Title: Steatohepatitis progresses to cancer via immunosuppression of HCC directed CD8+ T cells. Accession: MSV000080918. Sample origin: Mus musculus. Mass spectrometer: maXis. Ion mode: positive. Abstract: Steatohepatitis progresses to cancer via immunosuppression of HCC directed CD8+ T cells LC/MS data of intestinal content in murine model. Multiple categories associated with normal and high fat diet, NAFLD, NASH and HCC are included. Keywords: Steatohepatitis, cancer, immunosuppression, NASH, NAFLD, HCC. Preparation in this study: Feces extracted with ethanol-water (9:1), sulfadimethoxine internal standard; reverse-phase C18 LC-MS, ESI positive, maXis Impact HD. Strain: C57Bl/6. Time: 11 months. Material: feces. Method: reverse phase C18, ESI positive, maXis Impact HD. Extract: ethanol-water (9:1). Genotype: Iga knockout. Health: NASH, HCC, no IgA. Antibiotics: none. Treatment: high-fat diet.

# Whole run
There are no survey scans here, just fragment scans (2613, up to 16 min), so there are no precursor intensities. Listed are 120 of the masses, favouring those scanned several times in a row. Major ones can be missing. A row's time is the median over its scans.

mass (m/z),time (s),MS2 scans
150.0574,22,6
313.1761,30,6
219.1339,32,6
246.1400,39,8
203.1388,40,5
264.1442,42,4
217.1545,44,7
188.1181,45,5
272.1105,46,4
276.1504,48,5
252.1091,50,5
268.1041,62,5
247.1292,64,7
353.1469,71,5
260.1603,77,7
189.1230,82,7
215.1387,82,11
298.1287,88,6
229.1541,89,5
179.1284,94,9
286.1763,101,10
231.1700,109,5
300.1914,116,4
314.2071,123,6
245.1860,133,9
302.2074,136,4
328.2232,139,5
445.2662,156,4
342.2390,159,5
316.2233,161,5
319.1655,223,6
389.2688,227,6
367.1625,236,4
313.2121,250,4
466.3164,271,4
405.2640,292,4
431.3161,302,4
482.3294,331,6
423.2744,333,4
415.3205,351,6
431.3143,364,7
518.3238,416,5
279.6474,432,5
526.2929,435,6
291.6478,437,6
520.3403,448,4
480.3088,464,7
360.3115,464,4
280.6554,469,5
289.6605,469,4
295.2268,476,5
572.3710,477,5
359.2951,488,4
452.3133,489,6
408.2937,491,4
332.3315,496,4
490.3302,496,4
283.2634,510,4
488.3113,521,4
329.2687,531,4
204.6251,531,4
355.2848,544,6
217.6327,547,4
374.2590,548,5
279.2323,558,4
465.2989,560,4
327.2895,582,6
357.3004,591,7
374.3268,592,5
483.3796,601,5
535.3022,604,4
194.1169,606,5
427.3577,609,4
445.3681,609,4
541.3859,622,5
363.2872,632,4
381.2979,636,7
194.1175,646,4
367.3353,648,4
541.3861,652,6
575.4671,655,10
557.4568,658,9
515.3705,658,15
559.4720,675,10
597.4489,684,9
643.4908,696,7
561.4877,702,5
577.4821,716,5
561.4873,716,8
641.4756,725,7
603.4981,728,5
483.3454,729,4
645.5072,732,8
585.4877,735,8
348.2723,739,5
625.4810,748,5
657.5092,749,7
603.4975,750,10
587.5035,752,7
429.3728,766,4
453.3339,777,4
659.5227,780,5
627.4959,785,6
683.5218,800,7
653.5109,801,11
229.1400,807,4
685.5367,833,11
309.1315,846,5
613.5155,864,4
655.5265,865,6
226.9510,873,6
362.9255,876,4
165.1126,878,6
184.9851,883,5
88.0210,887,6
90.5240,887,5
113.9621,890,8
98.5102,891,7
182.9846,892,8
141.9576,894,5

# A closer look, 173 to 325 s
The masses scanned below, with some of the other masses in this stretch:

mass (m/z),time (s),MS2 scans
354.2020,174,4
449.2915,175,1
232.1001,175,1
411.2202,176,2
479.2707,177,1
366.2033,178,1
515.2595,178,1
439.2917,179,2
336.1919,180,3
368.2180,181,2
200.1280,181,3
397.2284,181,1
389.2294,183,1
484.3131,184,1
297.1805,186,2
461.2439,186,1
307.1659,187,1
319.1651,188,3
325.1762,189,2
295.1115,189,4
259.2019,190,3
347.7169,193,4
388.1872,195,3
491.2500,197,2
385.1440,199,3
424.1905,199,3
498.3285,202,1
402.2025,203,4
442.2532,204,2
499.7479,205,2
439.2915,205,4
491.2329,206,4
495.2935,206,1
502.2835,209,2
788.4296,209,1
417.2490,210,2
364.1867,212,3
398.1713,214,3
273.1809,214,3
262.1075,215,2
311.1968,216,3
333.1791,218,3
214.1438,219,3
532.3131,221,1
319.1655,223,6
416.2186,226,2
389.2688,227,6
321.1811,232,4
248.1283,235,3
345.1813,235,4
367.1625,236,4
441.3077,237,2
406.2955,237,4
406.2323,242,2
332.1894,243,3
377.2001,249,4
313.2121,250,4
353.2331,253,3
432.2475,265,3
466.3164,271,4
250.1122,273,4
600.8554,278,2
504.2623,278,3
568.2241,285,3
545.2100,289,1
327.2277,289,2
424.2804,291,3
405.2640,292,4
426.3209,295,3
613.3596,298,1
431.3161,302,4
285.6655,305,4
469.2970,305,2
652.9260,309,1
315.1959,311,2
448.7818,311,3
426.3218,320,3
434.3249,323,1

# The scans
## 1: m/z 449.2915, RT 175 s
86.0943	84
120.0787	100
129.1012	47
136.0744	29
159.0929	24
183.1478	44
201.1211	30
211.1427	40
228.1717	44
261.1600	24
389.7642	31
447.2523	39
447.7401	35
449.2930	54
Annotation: Unknown.

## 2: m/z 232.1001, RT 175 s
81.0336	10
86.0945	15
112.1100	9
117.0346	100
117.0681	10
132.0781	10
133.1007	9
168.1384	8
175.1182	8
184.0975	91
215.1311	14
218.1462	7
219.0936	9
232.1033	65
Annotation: Low-mass fragments fit 81.0336 C5H5O+.

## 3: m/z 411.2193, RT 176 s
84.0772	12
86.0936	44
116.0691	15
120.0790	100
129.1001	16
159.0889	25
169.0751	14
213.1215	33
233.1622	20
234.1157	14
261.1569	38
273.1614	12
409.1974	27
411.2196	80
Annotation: Low-mass fragments fit 116.0691 C5H10NO2+.

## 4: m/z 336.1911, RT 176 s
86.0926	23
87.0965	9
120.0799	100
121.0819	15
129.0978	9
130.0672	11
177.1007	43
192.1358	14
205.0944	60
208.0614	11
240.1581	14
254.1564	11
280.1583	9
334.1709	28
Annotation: Ion C17H26N3O4+, likely [M+H]+ of C17H25N3O4; structure open.

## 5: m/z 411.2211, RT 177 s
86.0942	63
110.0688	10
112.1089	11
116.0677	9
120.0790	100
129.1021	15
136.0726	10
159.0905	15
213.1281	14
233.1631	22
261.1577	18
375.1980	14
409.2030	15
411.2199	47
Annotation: Losses from the precursor: 2 H2O to 375.1980. Low-mass fragments fit 159.0905 C10H11N2+, 129.1021 C6H13N2O+.

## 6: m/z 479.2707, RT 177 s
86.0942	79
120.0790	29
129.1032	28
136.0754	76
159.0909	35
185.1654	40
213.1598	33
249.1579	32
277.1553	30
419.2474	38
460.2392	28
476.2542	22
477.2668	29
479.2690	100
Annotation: Losses from the precursor: C2H4O2 to 419.2474. Low-mass fragments fit 159.0909 C10H11N2+, 136.0754 C8H10NO+.

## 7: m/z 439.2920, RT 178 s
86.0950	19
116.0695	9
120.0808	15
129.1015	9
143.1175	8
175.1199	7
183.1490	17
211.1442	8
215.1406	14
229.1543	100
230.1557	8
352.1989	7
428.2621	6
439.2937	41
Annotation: Ion C22H39N4O5+, likely [M+H]+ of C22H38N4O5; structure open. A better scan would help confirm this.
Peak assignments: 86.0950 C5H12N+ | 116.0695 C5H10NO2+ | 120.0808 C8H10N+ | 129.1015 C6H13N2O+ | 143.1175 C7H15N2O+ | 183.1490 C10H19N2O+ | 215.1406 C13H17N3+• | 229.1543 C11H21N2O3+ | 439.2937 C22H39N4O5+ (precursor)
Structure candidates for C22H38N4O5 [M+H]+, most likely first: CCC(C)C(N)C(=O)N1CCCC1C(=O)NC(CC(C)C)C(=O)N1CCCC1C(=O)O (in silico), p=6% | CC(C)CC(N)C(=O)N1CCCC1C(=O)NC(CC(C)C)C(=O)N1CCCC1C(=O)O (in silico), p=6% | CCC(C)C(NC(=O)C1CCCN1C(=O)C(N)CC(C)C)C(=O)N1CCCC1C(=O)O (in silico), p=4% | other, p=84%

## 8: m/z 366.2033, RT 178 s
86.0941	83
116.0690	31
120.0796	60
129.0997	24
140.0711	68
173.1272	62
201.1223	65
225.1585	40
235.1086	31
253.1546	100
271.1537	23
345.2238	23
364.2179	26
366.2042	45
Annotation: Ion C18H28N3O5+, likely [M+H]+ of C18H27N3O5; structure open. A better scan would help confirm this.
Peak assignments: 116.0690 C5H10NO2+ | 120.0796 C8H10N+ | 173.1272 C8H17N2O2+ | 201.1223 C9H17N2O3+ | 225.1585 C12H21N2O2+ | 235.1086 C15H13N3+• | 253.1546 C16H19N3+• | 271.1537 C14H23O5+ | 366.2042 C18H28N3O5+ (precursor)
Structure candidates for C18H27N3O5 [M+H]+, most likely first: Ser-Leu-Phe, CC(C)CC(NC(=O)C(N)CO)C(=O)NC(Cc1ccccc1)C(=O)O, p=16% | Leu-Ser-Phe, CC(C)CC(N)C(=O)NC(CO)C(=O)NC(Cc1ccccc1)C(=O)O, p=15% | Ser-Ile-Phe, CCC(C)C(NC(=O)C(N)CO)C(=O)NC(Cc1ccccc1)C(=O)O, p=4% | CC(C)CC(NC(=O)C(O)CN)C(=O)NC(Cc1ccccc1)C(=O)O, p=4% | Ser-Phe-Leu, CC(C)CC(NC(=O)C(Cc1ccccc1)NC(=O)C(N)CO)C(=O)O, p=3% | other, p=58%

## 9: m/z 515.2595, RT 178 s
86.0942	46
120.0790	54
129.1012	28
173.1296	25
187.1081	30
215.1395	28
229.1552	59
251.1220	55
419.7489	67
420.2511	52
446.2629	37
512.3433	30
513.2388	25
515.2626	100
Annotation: Unassigned.

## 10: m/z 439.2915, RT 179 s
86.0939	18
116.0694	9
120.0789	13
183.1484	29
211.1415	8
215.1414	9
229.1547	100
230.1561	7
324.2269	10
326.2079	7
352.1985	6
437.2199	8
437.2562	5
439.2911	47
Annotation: Composition C22H39N4O5+; not identified further. A better scan would help confirm this.

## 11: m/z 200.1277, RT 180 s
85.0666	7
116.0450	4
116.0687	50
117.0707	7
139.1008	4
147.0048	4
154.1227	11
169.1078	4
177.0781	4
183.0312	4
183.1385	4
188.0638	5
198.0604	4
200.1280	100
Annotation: Composition C10H18NO3+; not identified further. A better scan would help confirm this.

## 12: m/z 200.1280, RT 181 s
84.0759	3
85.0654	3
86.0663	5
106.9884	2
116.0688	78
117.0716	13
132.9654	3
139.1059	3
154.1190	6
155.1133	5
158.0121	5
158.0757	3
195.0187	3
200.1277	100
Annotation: Composition C10H18NO3+; not identified further. A better scan would help confirm this.

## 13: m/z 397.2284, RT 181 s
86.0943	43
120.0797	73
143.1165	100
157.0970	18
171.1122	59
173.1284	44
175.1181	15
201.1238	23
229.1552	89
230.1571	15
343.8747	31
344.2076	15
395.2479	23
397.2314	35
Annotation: Low-mass fragments fit 120.0797 C8H10N+.

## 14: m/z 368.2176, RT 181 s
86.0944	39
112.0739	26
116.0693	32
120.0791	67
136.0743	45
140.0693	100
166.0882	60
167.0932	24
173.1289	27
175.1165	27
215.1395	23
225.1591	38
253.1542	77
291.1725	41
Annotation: Ion formula probably C18H30N3O5+.
Peak assignments: 116.0693 C5H10NO2+ | 120.0791 C8H10N+ | 136.0743 C8H10NO+ | 140.0693 C7H10NO2+ | 215.1395 C13H17N3+• | 225.1591 C12H21N2O2+ | 253.1542 C13H21N2O3+

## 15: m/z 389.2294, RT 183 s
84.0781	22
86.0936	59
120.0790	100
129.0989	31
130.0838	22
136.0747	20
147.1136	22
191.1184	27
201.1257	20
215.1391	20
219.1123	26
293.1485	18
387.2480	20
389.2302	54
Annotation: Unknown.

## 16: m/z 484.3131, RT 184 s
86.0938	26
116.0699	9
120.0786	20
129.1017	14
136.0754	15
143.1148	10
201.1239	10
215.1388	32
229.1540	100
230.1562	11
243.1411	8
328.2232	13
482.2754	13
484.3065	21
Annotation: Ion C23H42N5O6+, likely [M+H]+ of C23H41N5O6; structure open. Likely class: Polypeptides. A better scan would help confirm this.
Peak assignments: 116.0699 C5H10NO2+ | 129.1017 C6H13N2O+ | 136.0754 C8H10NO+ | 215.1388 C10H19N2O3+ | 229.1540 C11H21N2O3+ | 484.3065 C23H42N5O6+ (precursor)
Structure candidates for C23H41N5O6 [M+H]+, most likely first: CC(C)CC(NC(=O)C(N)C(C)C)C(=O)NCC(=O)N1CCCC1C(=O)NC(C(=O)O)C(C)C, p=19% | CCC(C)C(NC(=O)C(N)C(C)C)C(=O)NCC(=O)N1CCCC1C(=O)NC(C(=O)O)C(C)C (in silico), p=5% | CCC(C)C(N)C(=O)NC(C(=O)NCC(=O)N1CCCC1C(=O)NC(C(=O)O)C(C)C)C(C)C (in silico), p=3% | other, p=73%

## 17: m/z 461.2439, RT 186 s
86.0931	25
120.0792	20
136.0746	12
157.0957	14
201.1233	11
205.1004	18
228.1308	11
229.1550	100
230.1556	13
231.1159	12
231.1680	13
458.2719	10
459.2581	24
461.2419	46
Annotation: Ion C20H37N4O6S+, likely [M+H]+ of C20H36N4O6S; structure open. A better scan would help confirm this.
Peak assignments: 120.0792 C8H10N+ | 136.0746 C8H10NO+ | 157.0957 C7H13N2O2+ | 229.1550 C14H19N3+• | 231.1680 C11H23N2O3+ | 461.2419 C20H37N4O6S+ (precursor)

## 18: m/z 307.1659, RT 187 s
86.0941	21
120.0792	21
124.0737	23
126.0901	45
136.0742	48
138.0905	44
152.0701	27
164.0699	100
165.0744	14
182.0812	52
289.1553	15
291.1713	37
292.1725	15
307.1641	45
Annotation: Ion formula probably C16H23N2O4+. A better scan would help confirm this.
Peak assignments: 120.0792 C8H10N+ | 126.0901 C7H12NO+ | 136.0742 C8H10NO+ | 138.0905 C8H12NO+ | 152.0701 C8H10NO2+ | 164.0699 C9H10NO2+ | 307.1641 C16H23N2O4+ (precursor)

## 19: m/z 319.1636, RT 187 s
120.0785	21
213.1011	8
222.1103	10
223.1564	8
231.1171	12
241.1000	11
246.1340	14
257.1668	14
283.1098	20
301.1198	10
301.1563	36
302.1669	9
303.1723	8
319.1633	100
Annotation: Ion formula probably C17H23N2O4+. A better scan would help confirm this.

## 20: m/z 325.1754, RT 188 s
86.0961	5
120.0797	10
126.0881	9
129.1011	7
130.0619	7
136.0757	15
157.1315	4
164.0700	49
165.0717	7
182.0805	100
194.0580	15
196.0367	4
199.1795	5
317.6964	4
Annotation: Ion formula probably C16H25N2O5+. Another ion of the same compound would help confirm this.
Peak assignments: 86.0961 C5H12N+ | 120.0797 C8H10N+ | 129.1011 C6H13N2O+ | 136.0757 C8H10NO+ | 164.0700 C9H10NO2+ | 182.0805 C9H12NO3+ | 194.0580 C13H8NO+

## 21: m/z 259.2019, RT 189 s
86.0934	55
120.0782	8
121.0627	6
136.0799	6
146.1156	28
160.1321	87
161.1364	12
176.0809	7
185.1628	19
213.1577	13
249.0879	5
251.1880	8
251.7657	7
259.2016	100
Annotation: Ion C13H27N2O3+, likely [M+H]+ of C13H26N2O3; structure open. A better scan would help confirm this.
Peak assignments: 160.1321 C8H18NO2+ | 185.1628 C10H21N2O+ | 213.1577 C11H21N2O2+ | 259.2016 C13H27N2O3+ (precursor)

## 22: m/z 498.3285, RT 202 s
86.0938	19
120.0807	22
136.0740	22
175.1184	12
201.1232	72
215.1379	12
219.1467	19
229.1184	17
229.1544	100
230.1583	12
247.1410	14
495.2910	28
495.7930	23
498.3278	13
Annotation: Ion formula probably C24H44N5O6+.
Peak assignments: 120.0807 C8H10N+ | 175.1184 C6H15N4O2+ | 201.1232 C9H17N2O3+ | 215.1379 C10H19N2O3+ | 219.1467 C11H17N5+• | 229.1544 C11H21N2O3+ | 498.3278 C24H44N5O6+ (precursor)

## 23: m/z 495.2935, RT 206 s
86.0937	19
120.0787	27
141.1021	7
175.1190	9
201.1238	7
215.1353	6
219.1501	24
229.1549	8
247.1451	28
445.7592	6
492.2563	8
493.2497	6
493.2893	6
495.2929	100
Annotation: Low-mass fragments fit 141.1021 C7H13N2O+.

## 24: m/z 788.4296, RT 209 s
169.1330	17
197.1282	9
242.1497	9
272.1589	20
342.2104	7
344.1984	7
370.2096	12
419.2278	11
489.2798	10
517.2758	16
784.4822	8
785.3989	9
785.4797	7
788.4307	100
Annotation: Low-mass fragments fit 169.1330 C9H17N2O+.

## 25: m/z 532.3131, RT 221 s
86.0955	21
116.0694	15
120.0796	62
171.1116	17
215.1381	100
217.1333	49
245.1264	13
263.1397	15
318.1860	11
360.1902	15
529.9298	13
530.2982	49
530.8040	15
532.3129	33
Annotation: Ion formula probably C27H42N5O6+.
Peak assignments: 86.0955 C5H12N+ | 116.0694 C5H10NO2+ | 120.0796 C8H10N+ | 171.1116 C8H15N2O2+ | 215.1381 C10H19N2O3+ | 217.1333 C13H17N2O+ | 245.1264 C14H17N2O2+ | 263.1397 C17H17N3+• | 360.1902 C19H26N3O4+ | 532.3129 C27H42N5O6+ (precursor)

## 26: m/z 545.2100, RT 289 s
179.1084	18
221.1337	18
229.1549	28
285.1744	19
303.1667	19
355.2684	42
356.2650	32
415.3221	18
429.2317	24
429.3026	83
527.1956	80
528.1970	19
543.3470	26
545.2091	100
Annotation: Losses from the precursor: H2O to 527.1956.

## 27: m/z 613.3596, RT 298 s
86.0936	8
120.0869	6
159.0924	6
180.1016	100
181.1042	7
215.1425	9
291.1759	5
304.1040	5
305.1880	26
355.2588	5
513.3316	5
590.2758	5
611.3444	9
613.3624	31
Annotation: Ion formula probably C33H49N4O7+. A better scan would help confirm this.
Peak assignments: 180.1016 C10H14NO2+ | 215.1425 C15H19O+ | 305.1880 C22H25O+ | 355.2588 C19H35N2O4+ | 513.3316 C30H45N2O5+ | 613.3624 C33H49N4O7+ (precursor)

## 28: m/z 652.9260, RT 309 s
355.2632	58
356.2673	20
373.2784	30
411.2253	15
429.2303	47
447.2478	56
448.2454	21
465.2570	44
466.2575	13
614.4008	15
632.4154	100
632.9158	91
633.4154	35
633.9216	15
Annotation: Losses from the precursor: HF to 632.9158.

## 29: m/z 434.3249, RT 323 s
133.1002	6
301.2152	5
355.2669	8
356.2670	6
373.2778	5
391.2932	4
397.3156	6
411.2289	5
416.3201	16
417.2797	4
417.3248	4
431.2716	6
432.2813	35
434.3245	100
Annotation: Low-mass fragments fit 133.1002 C10H13+.

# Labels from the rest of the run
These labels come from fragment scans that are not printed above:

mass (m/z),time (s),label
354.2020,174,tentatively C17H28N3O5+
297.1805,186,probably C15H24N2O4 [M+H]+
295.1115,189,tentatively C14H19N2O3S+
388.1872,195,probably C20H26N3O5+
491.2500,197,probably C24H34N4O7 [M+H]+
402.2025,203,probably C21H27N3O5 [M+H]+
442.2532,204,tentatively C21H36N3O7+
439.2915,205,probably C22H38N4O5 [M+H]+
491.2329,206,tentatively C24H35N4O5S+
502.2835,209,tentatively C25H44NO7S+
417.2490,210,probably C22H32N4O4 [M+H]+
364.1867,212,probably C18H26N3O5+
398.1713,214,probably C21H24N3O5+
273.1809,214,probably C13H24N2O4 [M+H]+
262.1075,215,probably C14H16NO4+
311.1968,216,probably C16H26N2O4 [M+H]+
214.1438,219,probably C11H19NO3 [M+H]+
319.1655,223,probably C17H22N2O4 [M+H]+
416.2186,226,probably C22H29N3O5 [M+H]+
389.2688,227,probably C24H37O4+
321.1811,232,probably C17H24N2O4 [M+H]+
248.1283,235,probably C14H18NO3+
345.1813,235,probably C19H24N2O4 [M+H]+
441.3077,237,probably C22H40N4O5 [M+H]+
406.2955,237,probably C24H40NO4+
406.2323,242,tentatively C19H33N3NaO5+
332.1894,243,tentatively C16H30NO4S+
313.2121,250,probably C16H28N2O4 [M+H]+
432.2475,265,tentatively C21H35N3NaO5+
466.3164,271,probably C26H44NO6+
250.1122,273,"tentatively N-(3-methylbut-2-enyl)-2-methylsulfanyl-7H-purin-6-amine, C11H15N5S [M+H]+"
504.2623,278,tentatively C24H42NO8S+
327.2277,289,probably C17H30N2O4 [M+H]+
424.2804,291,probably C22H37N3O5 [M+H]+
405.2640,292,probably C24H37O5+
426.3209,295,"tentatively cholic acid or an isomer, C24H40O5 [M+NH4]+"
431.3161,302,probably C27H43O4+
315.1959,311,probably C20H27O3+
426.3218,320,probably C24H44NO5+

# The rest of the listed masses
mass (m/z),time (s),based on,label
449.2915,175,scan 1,unknown
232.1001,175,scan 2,unknown
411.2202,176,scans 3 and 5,unknown
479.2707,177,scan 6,unknown
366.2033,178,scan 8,probably C18H27N3O5 [M+H]+
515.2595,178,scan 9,unknown
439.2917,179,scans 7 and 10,probably C22H38N4O5 [M+H]+
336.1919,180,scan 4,probably C17H25N3O4 [M+H]+
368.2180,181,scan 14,tentatively C18H30N3O5+
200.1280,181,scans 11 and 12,probably C10H18NO3+
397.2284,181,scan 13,unknown
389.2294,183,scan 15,unknown
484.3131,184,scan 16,probably C23H41N5O6 [M+H]+
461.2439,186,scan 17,probably C20H36N4O6S [M+H]+
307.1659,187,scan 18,tentatively C16H23N2O4+
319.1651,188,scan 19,tentatively C17H23N2O4+
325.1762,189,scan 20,tentatively C16H25N2O5+
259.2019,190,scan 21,probably C13H26N2O3 [M+H]+
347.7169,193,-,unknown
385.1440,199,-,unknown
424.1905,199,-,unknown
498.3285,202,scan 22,tentatively C24H44N5O6+
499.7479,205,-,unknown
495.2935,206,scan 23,unknown
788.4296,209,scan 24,unknown
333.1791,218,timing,probably [M+Na]+ of the molecule that gives 311.1968 (C16H26N2O4)
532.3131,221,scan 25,tentatively C27H42N5O6+
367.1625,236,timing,probably [M+Na]+ of the molecule that gives 345.1813 (C19H24N2O4)
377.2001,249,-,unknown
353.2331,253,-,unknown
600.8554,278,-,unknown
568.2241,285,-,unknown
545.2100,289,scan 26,unknown
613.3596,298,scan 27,tentatively C33H49N4O7+
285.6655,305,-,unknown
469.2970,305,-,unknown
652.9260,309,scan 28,unknown
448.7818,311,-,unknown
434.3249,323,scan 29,unknown

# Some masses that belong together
- At 216 s, 2 masses probably come from one molecule, C16H26N2O4: 311.1968 [M+H]+ and 333.1791 [M+Na]+.
- At 235 s, 2 masses probably come from one molecule, C19H24N2O4: 345.1813 [M+H]+ and 367.1625 [M+Na]+.